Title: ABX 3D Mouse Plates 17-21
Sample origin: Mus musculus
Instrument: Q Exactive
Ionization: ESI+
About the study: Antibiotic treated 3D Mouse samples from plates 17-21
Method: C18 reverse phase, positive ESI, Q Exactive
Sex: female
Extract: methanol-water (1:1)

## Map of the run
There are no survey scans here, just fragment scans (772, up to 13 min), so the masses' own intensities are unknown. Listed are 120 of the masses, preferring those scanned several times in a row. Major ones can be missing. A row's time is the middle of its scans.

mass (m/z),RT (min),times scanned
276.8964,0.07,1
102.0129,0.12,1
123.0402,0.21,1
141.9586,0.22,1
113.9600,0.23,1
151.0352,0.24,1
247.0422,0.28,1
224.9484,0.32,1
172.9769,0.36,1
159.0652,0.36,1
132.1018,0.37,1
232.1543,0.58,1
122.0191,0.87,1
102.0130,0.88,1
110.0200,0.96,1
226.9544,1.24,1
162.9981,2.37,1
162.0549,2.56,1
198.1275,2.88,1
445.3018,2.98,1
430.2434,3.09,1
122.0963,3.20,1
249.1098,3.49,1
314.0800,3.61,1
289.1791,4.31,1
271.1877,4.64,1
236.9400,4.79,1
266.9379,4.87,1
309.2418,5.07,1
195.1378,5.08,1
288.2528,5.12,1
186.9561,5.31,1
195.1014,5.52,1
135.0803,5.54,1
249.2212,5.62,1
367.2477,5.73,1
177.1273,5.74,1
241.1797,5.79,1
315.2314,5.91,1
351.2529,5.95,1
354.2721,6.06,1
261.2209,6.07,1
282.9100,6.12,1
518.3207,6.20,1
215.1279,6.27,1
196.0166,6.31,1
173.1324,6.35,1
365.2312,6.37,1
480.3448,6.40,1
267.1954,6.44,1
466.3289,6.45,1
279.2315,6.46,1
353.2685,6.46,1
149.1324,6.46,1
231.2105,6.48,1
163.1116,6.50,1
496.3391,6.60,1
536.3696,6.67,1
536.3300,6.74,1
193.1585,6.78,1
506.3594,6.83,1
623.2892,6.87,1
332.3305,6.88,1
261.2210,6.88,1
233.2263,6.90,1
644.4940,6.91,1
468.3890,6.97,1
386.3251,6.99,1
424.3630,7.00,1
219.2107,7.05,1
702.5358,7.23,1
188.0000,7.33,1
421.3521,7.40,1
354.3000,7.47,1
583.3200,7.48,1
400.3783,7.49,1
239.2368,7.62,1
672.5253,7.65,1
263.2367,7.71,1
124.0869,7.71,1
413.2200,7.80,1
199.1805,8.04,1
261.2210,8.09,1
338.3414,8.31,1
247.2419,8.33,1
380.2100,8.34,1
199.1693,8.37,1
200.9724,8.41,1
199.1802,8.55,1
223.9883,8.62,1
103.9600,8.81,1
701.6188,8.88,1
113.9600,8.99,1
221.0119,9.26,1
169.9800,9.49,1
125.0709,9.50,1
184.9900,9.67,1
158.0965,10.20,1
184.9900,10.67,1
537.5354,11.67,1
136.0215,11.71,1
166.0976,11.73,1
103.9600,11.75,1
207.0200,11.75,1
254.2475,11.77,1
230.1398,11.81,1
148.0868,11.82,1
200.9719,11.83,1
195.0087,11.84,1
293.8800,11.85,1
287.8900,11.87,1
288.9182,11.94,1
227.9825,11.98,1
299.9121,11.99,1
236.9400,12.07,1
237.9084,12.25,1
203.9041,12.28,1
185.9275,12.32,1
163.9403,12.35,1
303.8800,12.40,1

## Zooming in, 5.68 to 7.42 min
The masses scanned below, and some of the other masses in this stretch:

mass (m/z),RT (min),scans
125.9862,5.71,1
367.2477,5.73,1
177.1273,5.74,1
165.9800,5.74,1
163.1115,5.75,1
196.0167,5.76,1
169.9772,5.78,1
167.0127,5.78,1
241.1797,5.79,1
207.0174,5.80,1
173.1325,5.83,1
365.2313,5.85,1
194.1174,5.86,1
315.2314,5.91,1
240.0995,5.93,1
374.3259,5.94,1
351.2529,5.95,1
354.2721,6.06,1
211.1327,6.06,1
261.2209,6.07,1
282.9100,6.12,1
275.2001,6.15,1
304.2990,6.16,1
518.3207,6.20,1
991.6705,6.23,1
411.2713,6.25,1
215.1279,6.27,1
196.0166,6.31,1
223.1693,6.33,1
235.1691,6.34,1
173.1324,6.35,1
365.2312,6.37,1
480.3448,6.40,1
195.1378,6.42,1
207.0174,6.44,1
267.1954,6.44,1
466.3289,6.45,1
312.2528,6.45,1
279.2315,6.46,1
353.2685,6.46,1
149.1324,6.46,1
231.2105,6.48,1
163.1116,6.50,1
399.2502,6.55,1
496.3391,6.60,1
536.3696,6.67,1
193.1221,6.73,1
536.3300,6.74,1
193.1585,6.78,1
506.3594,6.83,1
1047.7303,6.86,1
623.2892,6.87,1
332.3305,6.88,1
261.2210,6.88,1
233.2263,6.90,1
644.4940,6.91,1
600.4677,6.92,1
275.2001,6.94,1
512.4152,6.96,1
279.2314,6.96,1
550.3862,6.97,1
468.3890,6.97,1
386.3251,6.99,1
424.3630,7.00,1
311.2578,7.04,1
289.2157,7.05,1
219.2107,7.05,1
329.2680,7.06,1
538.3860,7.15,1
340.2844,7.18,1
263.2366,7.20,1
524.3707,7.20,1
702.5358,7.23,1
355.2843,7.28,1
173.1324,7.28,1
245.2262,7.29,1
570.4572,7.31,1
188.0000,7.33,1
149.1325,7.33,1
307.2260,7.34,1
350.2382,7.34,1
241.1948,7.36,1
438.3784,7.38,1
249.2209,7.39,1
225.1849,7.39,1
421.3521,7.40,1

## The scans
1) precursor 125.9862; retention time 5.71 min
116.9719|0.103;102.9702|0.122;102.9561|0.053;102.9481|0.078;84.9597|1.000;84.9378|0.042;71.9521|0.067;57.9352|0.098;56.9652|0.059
Likely inorganic or metal-containing ion.

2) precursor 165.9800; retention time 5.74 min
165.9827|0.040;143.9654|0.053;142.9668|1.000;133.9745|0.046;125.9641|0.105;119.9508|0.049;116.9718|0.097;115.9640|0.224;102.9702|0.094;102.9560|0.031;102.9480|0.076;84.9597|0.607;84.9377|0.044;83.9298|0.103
Likely inorganic or metal-containing ion.

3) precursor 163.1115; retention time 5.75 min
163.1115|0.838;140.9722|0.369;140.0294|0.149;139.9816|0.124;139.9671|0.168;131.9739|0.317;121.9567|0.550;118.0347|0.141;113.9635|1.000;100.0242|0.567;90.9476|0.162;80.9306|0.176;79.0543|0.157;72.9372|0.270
Tentative composition C11H15O+. A better scan would help confirm this. Much of the strong signal is not assigned to this ion.

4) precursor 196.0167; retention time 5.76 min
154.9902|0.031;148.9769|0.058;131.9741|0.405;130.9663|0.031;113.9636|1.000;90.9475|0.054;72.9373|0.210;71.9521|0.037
Likely inorganic or metal-containing ion.

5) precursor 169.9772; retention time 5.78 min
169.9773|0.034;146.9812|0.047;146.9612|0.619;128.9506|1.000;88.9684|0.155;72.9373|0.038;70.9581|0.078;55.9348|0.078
Likely inorganic or metal-containing ion.

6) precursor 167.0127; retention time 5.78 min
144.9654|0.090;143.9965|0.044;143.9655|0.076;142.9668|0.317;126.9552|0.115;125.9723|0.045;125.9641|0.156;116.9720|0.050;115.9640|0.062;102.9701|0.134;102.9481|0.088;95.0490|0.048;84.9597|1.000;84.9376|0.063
Likely inorganic or metal-containing ion.

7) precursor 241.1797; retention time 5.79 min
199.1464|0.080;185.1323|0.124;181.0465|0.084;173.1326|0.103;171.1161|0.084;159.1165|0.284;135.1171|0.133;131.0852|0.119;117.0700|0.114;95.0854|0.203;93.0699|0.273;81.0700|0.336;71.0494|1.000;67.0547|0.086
C14H25O3+; most likely C14H24O3 as [M+H]+. No structure assigned.
Peak assignments: m/z 67.0547 C5H7+; m/z 71.0494 C4H7O+; m/z 81.0700 C6H9+; m/z 93.0699 C7H9+; m/z 95.0854 C7H11+; m/z 117.0700 C9H9+; m/z 131.0852 C10H11+; m/z 135.1171 C10H15+; m/z 159.1165 C12H15+; m/z 171.1161 C13H15+; m/z 173.1326 C13H17+
Possible structures for C14H24O3 [M+H]+ (probability): methyl 12-methoxydodeca-9,11-dienoate, COC=CC=CCCCCCCCC(=O)OC 18%; not listed 82%

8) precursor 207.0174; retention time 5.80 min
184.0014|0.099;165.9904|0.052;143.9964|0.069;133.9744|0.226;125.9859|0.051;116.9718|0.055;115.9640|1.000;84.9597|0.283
Likely inorganic or metal-containing ion.

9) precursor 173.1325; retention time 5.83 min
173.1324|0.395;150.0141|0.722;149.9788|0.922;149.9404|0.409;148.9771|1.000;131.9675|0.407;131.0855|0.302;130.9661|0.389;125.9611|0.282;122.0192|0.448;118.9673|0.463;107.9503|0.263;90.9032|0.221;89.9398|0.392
Composition C13H17+; not identified further. A better scan would help confirm this. Much of the strong signal is not assigned to this ion.

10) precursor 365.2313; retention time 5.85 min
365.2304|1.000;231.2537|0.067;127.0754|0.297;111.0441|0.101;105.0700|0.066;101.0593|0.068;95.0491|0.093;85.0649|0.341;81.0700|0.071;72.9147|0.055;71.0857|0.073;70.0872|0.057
Tentative composition C21H33O5+.
Peak assignments: m/z 71.0857 C5H11+; m/z 81.0700 C6H9+; m/z 85.0649 C5H9O+; m/z 95.0491 C6H7O+; m/z 101.0593 C5H9O2+; m/z 105.0700 C8H9+; m/z 111.0441 C6H7O2+; m/z 127.0754 C7H11O2+; m/z 365.2304 C21H33O5+ precursor
Possible structures for C21H32O5 [M+H]+ (probability): CC(C)=CCC(O)C1(O)C(O)=C(C(=O)CC(C)C)C(=O)C1CC=C(C)C 11%; CCC(O)CC1CC(CC2CC(C)OC(c3ccccc3)O2)OC(C)O1 4%; not listed 85%

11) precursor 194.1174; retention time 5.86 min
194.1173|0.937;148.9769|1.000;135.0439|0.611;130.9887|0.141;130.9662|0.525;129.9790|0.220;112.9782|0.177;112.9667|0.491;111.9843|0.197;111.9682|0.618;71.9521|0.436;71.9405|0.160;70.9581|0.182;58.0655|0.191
Composition C11H16NO2+; not identified further. Much of the strong signal is not assigned to this ion.

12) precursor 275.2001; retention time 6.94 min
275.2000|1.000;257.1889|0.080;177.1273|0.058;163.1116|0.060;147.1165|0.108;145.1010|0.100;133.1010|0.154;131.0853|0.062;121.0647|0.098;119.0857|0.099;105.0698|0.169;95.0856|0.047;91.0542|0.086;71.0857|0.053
Composition C18H27O2+; not identified further. Class: Fatty Acyls.
Peak assignments: m/z 71.0857 C5H11+; m/z 91.0542 C7H7+; m/z 95.0856 C7H11+; m/z 105.0698 C8H9+; m/z 119.0857 C9H11+; m/z 121.0647 C8H9O+; m/z 131.0853 C10H11+; m/z 133.1010 C10H13+; m/z 145.1010 C11H13+; m/z 147.1165 C11H15+; m/z 163.1116 C11H15O+; m/z 177.1273 C12H17O+ (C6H10O lost); m/z 257.1889 C18H25O+ (H2O lost); m/z 275.2000 C18H27O2+ precursor

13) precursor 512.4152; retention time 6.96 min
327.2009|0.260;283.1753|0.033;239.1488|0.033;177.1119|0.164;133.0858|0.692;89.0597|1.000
C26H58NO8+; most likely C26H54O8 as [M+NH4]+. No structure assigned. Class: Organooxygen compounds.
Peak assignments: m/z 89.0597 C4H9O2+; m/z 133.0858 C6H13O3+; m/z 177.1119 C8H17O4+; m/z 327.2009 C14H31O8+

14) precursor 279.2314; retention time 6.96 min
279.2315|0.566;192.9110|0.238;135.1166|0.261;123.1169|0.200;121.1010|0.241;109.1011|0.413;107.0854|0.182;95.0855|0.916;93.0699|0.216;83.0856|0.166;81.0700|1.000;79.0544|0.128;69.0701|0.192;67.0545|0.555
Composition C18H31O2+; not identified further.
Peak assignments: m/z 67.0545 C5H7+; m/z 69.0701 C5H9+; m/z 79.0544 C6H7+; m/z 81.0700 C6H9+; m/z 83.0856 C6H11+; m/z 93.0699 C7H9+; m/z 95.0855 C7H11+; m/z 107.0854 C8H11+; m/z 109.1011 C8H13+; m/z 121.1010 C9H13+; m/z 123.1169 C9H15+; m/z 135.1166 C10H15+; m/z 279.2315 C18H31O2+ precursor

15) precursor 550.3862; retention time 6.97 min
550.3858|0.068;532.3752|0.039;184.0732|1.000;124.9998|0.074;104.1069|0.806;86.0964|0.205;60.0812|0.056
Level 3: LPC 20:1 | C28H56NO7P | [M+H]+. Double-bond position and branching are not determined.
Peak assignments: m/z 60.0812 C3H10N+; m/z 86.0964 C5H12N+; m/z 104.1069 C5H14NO+; m/z 124.9998 C2H6O4P+; m/z 184.0732 C5H15NO4P+; m/z 550.3858 C28H57NO7P+ precursor

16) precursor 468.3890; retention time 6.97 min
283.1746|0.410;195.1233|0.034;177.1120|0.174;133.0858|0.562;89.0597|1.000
C24H54NO7+; most likely C24H50O7 as [M+NH4]+. No structure assigned. Class: Organooxygen compounds.
Peak assignments: m/z 283.1746 C12H27O7+
Possible structures for C24H50O7 [M+NH4]+ (probability): Hexaethylene glycol monododecyl ether, CCCCCCCCCCCCOCCOCCOCCOCCOCCOCCO 15%; CCCCCCCCCCC(C)OCCOCCOCCOCCOCCOCCO (in silico) 5%; CCCCCCCC(CCCC)OCCOCCOCCOCCOCCOCCO 4%; not listed 76%

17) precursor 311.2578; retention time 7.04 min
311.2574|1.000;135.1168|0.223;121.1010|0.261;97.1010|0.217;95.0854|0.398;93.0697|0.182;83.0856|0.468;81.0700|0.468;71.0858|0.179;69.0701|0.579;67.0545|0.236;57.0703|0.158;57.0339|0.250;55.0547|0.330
Composition C19H35O3+; not identified further. Class: Glycerolipids.
Peak assignments: m/z 55.0547 C4H7+; m/z 57.0339 C3H5O+; m/z 57.0703 C4H9+; m/z 67.0545 C5H7+; m/z 69.0701 C5H9+; m/z 71.0858 C5H11+; m/z 81.0700 C6H9+; m/z 83.0856 C6H11+; m/z 93.0697 C7H9+; m/z 95.0854 C7H11+; m/z 97.1010 C7H13+; m/z 121.1010 C9H13+; m/z 135.1168 C10H15+; m/z 311.2574 C19H35O3+ precursor

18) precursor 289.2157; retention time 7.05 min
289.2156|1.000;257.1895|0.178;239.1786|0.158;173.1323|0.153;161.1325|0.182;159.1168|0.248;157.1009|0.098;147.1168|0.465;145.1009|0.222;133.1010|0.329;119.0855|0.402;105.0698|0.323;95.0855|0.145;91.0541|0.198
Composition C19H29O2+; not identified further.
Peak assignments: m/z 91.0541 C7H7+; m/z 95.0855 C7H11+; m/z 105.0698 C8H9+; m/z 119.0855 C9H11+; m/z 133.1010 C10H13+; m/z 145.1009 C11H13+; m/z 147.1168 C11H15+; m/z 157.1009 C12H13+; m/z 159.1168 C12H15+; m/z 161.1325 C12H17+; m/z 173.1323 C13H17+; m/z 239.1786 C18H23+; m/z 257.1895 C18H25O+ (CH4O lost); m/z 289.2156 C19H29O2+ precursor

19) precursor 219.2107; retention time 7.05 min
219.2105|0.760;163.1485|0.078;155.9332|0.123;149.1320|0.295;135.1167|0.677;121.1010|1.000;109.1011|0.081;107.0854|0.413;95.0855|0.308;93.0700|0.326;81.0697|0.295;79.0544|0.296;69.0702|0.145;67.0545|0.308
Composition C16H27+; not identified further. Possibly formed in the source.
Peak assignments: m/z 67.0545 C5H7+; m/z 69.0702 C5H9+; m/z 79.0544 C6H7+; m/z 81.0697 C6H9+; m/z 93.0700 C7H9+; m/z 95.0855 C7H11+; m/z 107.0854 C8H11+; m/z 109.1011 C8H13+; m/z 121.1010 C9H13+ (C7H14 lost); m/z 135.1167 C10H15+ (C6H12 lost); m/z 149.1320 C11H17+ (C5H10 lost); m/z 163.1485 C12H19+ (C4H8 lost); m/z 219.2105 C16H27+ precursor

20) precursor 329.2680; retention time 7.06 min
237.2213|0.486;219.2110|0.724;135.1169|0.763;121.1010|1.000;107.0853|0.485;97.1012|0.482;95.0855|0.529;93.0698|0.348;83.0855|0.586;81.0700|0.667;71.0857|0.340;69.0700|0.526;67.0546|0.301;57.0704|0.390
C19H37O4+; most likely C19H36O4 as [M+H]+. No structure assigned. Class: Glycerolipids.
Peak assignments: m/z 57.0704 C4H9+; m/z 67.0546 C5H7+; m/z 69.0700 C5H9+; m/z 71.0857 C5H11+; m/z 81.0700 C6H9+; m/z 83.0855 C6H11+; m/z 93.0698 C7H9+; m/z 95.0855 C7H11+; m/z 97.1012 C7H13+; m/z 107.0853 C8H11+; m/z 121.1010 C9H13+; m/z 135.1169 C10H15+; m/z 219.2110 C16H27+; m/z 237.2213 C16H29O+ (C3H8O3 lost)

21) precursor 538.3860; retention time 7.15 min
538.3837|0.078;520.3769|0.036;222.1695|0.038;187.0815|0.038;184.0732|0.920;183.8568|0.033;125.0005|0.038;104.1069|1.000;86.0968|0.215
Lipid: LPC 19:0 (C27H56NO7P, [M+H]+). The spectrum gives chain length, not branching or attachment site.
Peak assignments: m/z 86.0968 C5H12N+; m/z 104.1069 C5H14NO+; m/z 184.0732 C5H15NO4P+; m/z 538.3837 C27H57NO7P+ precursor

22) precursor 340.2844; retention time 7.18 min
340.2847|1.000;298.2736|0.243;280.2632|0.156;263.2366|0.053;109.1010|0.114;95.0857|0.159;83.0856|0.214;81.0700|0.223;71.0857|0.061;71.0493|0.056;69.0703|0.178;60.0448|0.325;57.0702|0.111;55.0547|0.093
Composition C20H38NO3+; not identified further.
Peak assignments: m/z 55.0547 C4H7+; m/z 57.0702 C4H9+; m/z 60.0448 C2H6NO+; m/z 69.0703 C5H9+; m/z 71.0493 C4H7O+; m/z 71.0857 C5H11+; m/z 81.0700 C6H9+; m/z 83.0856 C6H11+; m/z 95.0857 C7H11+; m/z 109.1010 C8H13+; m/z 263.2366 C18H31O+ (C2H7NO2 lost); m/z 280.2632 C18H34NO+ (C2H4O2 lost); m/z 298.2736 C18H36NO2+ (C2H2O lost); m/z 340.2847 C20H38NO3+ precursor

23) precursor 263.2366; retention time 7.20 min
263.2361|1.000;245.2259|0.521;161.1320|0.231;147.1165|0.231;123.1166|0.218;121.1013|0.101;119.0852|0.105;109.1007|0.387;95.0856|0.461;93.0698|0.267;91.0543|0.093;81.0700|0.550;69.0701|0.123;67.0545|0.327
Composition C18H31O+; not identified further. Class: Fatty Acyls.
Peak assignments: m/z 67.0545 C5H7+; m/z 69.0701 C5H9+; m/z 81.0700 C6H9+; m/z 91.0543 C7H7+; m/z 93.0698 C7H9+; m/z 95.0856 C7H11+; m/z 109.1007 C8H13+; m/z 119.0852 C9H11+; m/z 121.1013 C9H13+; m/z 123.1166 C9H15+; m/z 147.1165 C11H15+; m/z 161.1320 C12H17+; m/z 245.2259 C18H29+ (H2O lost); m/z 263.2361 C18H31O+ precursor

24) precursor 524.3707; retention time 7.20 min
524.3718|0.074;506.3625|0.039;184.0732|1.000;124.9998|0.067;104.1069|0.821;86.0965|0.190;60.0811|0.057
Lipid: LPC 18:0 (C26H54NO7P, [M+H]+). The spectrum gives chain length, not branching or attachment site.
Peak assignments: m/z 60.0811 C3H10N+; m/z 86.0965 C5H12N+; m/z 104.1069 C5H14NO+; m/z 124.9998 C2H6O4P+; m/z 184.0732 C5H15NO4P+; m/z 524.3718 C26H55NO7P+ precursor

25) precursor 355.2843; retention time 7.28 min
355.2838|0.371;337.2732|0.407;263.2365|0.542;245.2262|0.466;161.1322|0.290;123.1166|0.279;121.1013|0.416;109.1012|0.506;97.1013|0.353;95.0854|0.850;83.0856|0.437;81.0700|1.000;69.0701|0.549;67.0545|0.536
Level 3: C21H38O4 | [M+H]+ | MG 18:2 or isomer. Belongs to monoacylglycerol.
Peak assignments: m/z 81.0700 C6H9+; m/z 83.0856 C6H11+; m/z 95.0854 C7H11+; m/z 97.1013 C7H13+; m/z 109.1012 C8H13+; m/z 121.1013 C9H13+; m/z 123.1166 C9H15+; m/z 161.1322 C12H17+; m/z 245.2262 C18H29+; m/z 263.2365 C18H31O+ (C3H8O3 lost); m/z 337.2732 C21H37O3+ (H2O lost); m/z 355.2838 C21H39O4+ precursor

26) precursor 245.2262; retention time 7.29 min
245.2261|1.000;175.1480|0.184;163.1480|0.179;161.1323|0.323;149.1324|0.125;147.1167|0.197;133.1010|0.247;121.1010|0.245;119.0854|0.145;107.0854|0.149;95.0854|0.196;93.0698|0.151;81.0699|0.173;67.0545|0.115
Composition C18H29+; not identified further.
Peak assignments: m/z 67.0545 C5H7+; m/z 81.0699 C6H9+; m/z 93.0698 C7H9+; m/z 95.0854 C7H11+; m/z 107.0854 C8H11+; m/z 119.0854 C9H11+; m/z 121.1010 C9H13+; m/z 133.1010 C10H13+; m/z 147.1167 C11H15+ (C7H14 lost); m/z 149.1324 C11H17+ (C7H12 lost); m/z 161.1323 C12H17+ (C6H12 lost); m/z 163.1480 C12H19+ (C6H10 lost); m/z 175.1480 C13H19+ (C5H10 lost); m/z 245.2261 C18H29+ precursor

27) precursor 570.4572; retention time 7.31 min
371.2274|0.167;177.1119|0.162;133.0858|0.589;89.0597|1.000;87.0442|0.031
C29H64NO9+; most likely C29H60O9 as [M+NH4]+. No structure assigned. Class: Organooxygen compounds.
Peak assignments: m/z 89.0597 C4H9O2+; m/z 133.0858 C6H13O3+; m/z 177.1119 C8H17O4+; m/z 371.2274 C16H35O9+
Possible structures for C29H60O9 [M+NH4]+ (probability): CCCCCCCCCCCC(C)OCCOCCOCCOCCOCCOCCOCCOCCO 26%; CCCCCCCCCCCCCOCCOCCOCCOCCOCCOCCOCCOCCO 14%; CCCCCCCCCCC(CC)OCCOCCOCCOCCOCCOCCOCCOCCO (in silico) 4%; CCCCCCC(CCCCCC)OCCOCCOCCOCCOCCOCCOCCOCCO (in silico) 3%; not listed 53%

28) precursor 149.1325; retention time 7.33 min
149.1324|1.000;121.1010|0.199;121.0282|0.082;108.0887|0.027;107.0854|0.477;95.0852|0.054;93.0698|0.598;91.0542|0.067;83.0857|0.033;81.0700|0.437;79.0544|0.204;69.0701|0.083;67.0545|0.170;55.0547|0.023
Composition C11H17+; not identified further.
Peak assignments: m/z 67.0545 C5H7+ (C6H10 lost); m/z 69.0701 C5H9+ (C6H8 lost); m/z 79.0544 C6H7+ (C5H10 lost); m/z 81.0700 C6H9+ (C5H8 lost); m/z 83.0857 C6H11+ (C5H6 lost); m/z 91.0542 C7H7+ (C4H10 lost); m/z 93.0698 C7H9+ (C4H8 lost); m/z 95.0852 C7H11+ (C4H6 lost); m/z 107.0854 C8H11+ (C3H6 lost); m/z 121.1010 C9H13+ (C2H4 lost); m/z 149.1324 C11H17+ precursor

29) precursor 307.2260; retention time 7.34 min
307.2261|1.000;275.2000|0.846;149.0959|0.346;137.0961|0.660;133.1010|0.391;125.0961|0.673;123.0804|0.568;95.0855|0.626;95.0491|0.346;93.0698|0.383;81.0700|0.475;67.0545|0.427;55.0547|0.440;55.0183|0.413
Composition C19H31O3+; not identified further.
Peak assignments: m/z 55.0183 C3H3O+; m/z 55.0547 C4H7+; m/z 67.0545 C5H7+; m/z 81.0700 C6H9+; m/z 93.0698 C7H9+; m/z 95.0491 C6H7O+; m/z 95.0855 C7H11+; m/z 123.0804 C8H11O+; m/z 125.0961 C8H13O+; m/z 133.1010 C10H13+; m/z 137.0961 C9H13O+; m/z 149.0959 C10H13O+; m/z 275.2000 C18H27O2+ (CH4O lost); m/z 307.2261 C19H31O3+ precursor

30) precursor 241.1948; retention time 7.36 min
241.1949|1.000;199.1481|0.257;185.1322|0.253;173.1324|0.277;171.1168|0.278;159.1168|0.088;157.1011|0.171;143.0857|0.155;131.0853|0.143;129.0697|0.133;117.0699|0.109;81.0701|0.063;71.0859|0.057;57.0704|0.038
Composition C18H25+; not identified further.
Peak assignments: m/z 57.0704 C4H9+; m/z 71.0859 C5H11+; m/z 81.0701 C6H9+; m/z 117.0699 C9H9+; m/z 129.0697 C10H9+; m/z 131.0853 C10H11+; m/z 143.0857 C11H11+ (C7H14 lost); m/z 157.1011 C12H13+ (C6H12 lost); m/z 159.1168 C12H15+ (C6H10 lost); m/z 171.1168 C13H15+ (C5H10 lost); m/z 173.1324 C13H17+ (C5H8 lost); m/z 185.1322 C14H17+ (C4H8 lost); m/z 199.1481 C15H19+ (C3H6 lost); m/z 241.1949 C18H25+ precursor

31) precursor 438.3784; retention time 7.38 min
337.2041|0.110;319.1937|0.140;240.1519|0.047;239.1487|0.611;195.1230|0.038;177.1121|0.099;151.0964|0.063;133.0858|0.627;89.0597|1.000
C23H52NO6+; most likely C23H48O6 as [M+NH4]+. No structure assigned. Class: Organooxygen compounds.
Peak assignments: m/z 151.0964 C6H15O4+; m/z 239.1487 C10H23O6+
Possible structures for C23H48O6 [M+NH4]+ (probability): 2-[2-[2-[2-(2-tridecoxyethoxy)ethoxy]ethoxy]ethoxy]ethanol, CCCCCCCCCCCCCOCCOCCOCCOCCOCCO 14%; CCCCCCCCCCCC(C)OCCOCCOCCOCCOCCO (in silico) 9%; CCCCCCCC(CCCCC)OCCOCCOCCOCCOCCO 3%; not listed 74%

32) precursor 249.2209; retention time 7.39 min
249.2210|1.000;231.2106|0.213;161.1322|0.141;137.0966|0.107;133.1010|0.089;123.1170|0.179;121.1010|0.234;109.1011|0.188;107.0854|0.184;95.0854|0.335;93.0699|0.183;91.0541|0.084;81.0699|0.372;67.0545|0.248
Composition C17H29O+; not identified further.
Peak assignments: m/z 67.0545 C5H7+; m/z 81.0699 C6H9+; m/z 91.0541 C7H7+; m/z 93.0699 C7H9+; m/z 95.0854 C7H11+; m/z 107.0854 C8H11+; m/z 109.1011 C8H13+; m/z 121.1010 C9H13+; m/z 123.1170 C9H15+; m/z 133.1010 C10H13+; m/z 137.0966 C9H13O+; m/z 161.1322 C12H17+ (C5H12O lost); m/z 231.2106 C17H27+ (H2O lost); m/z 249.2210 C17H29O+ precursor

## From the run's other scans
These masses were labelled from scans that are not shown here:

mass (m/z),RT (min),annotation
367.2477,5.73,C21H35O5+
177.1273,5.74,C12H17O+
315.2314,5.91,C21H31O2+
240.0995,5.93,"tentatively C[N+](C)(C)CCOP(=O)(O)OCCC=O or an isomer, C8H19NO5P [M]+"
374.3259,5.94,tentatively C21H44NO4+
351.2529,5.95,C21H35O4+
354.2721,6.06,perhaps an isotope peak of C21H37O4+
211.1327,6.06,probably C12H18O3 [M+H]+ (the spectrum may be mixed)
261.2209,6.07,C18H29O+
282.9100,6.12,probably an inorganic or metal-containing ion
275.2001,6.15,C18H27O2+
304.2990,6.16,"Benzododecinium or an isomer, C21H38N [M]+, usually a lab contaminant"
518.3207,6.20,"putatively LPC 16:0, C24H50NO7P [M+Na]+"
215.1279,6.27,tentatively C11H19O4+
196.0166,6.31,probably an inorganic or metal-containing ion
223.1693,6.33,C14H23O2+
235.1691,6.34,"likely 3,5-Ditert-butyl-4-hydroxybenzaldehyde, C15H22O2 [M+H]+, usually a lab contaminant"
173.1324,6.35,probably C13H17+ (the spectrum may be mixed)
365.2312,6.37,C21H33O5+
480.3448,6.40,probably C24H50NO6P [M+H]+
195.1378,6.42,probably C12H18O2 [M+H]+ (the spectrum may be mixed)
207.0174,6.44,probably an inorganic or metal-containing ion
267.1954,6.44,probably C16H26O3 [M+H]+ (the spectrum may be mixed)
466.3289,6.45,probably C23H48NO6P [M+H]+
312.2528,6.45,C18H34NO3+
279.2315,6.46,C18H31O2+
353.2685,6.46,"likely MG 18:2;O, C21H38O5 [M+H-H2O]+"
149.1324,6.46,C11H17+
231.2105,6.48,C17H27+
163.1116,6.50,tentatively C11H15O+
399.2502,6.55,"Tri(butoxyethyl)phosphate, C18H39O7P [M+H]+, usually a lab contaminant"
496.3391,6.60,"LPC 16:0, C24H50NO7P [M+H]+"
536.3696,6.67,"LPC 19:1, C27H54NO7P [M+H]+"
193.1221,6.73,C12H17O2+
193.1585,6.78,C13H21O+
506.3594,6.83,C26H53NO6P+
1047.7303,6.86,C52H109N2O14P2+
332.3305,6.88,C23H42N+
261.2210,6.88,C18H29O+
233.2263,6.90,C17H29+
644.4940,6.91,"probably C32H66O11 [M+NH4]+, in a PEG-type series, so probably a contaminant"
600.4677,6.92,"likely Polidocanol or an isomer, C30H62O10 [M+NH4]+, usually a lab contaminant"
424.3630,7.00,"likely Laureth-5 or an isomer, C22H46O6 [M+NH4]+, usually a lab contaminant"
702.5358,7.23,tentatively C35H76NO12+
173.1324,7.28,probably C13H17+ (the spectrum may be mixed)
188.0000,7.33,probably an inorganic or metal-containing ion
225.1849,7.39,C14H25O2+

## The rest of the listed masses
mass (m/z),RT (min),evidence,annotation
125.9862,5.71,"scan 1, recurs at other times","probably an inorganic or metal-containing ion (perhaps background, or a peak's tail)"
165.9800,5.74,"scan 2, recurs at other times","probably an inorganic or metal-containing ion (perhaps background, or a peak's tail)"
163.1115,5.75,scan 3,tentatively C11H15O+ (the spectrum may be mixed)
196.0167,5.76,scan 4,probably an inorganic or metal-containing ion
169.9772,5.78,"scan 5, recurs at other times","probably an inorganic or metal-containing ion (perhaps background, or a peak's tail)"
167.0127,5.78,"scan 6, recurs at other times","probably an inorganic or metal-containing ion (perhaps background, or a peak's tail)"
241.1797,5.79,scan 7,probably C14H24O3 [M+H]+
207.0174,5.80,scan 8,probably an inorganic or metal-containing ion
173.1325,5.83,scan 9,probably C13H17+ (the spectrum may be mixed)
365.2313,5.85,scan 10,tentatively C21H33O5+
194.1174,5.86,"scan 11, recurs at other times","probably C11H16NO2+ (the spectrum may be mixed) (perhaps background, or a peak's tail)"
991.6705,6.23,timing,probably [2M+H]+ of the molecule that gives 518.3207 (putatively LPC 16:0)
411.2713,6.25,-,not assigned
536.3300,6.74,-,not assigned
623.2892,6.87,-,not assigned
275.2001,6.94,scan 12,C18H27O2+
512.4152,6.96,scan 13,"probably C26H54O8 [M+NH4]+, in a PEG-type series, so probably a contaminant"
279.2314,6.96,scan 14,C18H31O2+
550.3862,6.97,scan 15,"LPC 20:1, C28H56NO7P [M+H]+"
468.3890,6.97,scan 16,"probably C24H50O7 [M+NH4]+, in a PEG-type series, so probably a contaminant"
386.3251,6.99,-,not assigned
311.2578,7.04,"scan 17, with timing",probably [M+H-H2O]+ of the molecule that gives 329.2680 (C19H36O4)
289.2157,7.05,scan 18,C19H29O2+
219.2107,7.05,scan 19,C16H27+
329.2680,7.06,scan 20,probably C19H36O4 [M+H]+
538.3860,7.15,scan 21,"LPC 19:0, C27H56NO7P [M+H]+"
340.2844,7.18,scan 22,C20H38NO3+
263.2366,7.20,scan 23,C18H31O+
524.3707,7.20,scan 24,"LPC 18:0, C26H54NO7P [M+H]+"
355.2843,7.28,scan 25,"tentatively MG 18:2 or an isomer, C21H38O4 [M+H]+"
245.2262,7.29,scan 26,C18H29+
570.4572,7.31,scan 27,"probably C29H60O9 [M+NH4]+, in a PEG-type series, so probably a contaminant"
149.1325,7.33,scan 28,C11H17+
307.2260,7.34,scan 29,C19H31O3+
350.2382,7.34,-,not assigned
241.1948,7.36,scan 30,C18H25+
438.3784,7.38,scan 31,"probably C23H48O6 [M+NH4]+, in a PEG-type series, so probably a contaminant"
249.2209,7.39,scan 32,C17H29O+
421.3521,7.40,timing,"probably [M+H]+ of the molecule that gives 438.3784 (C23H48O6), in a PEG-type series, so probably a contaminant"

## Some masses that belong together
- At 6.20 min, 2 masses probably come from one molecule, putatively LPC 16:0 (C24H50NO7P): 518.3207 [M+Na]+ and 991.6705 [2M+H]+.
- At 7.06 min, 2 masses probably come from one molecule, C19H36O4: 329.2680 [M+H]+ and 311.2578 [M+H-H2O]+.
- At 7.38 min, 2 masses probably come from one molecule, C23H48O6, in a PEG-type series, so probably a contaminant: 438.3784 [M+NH4]+ and 421.3521 [M+H]+.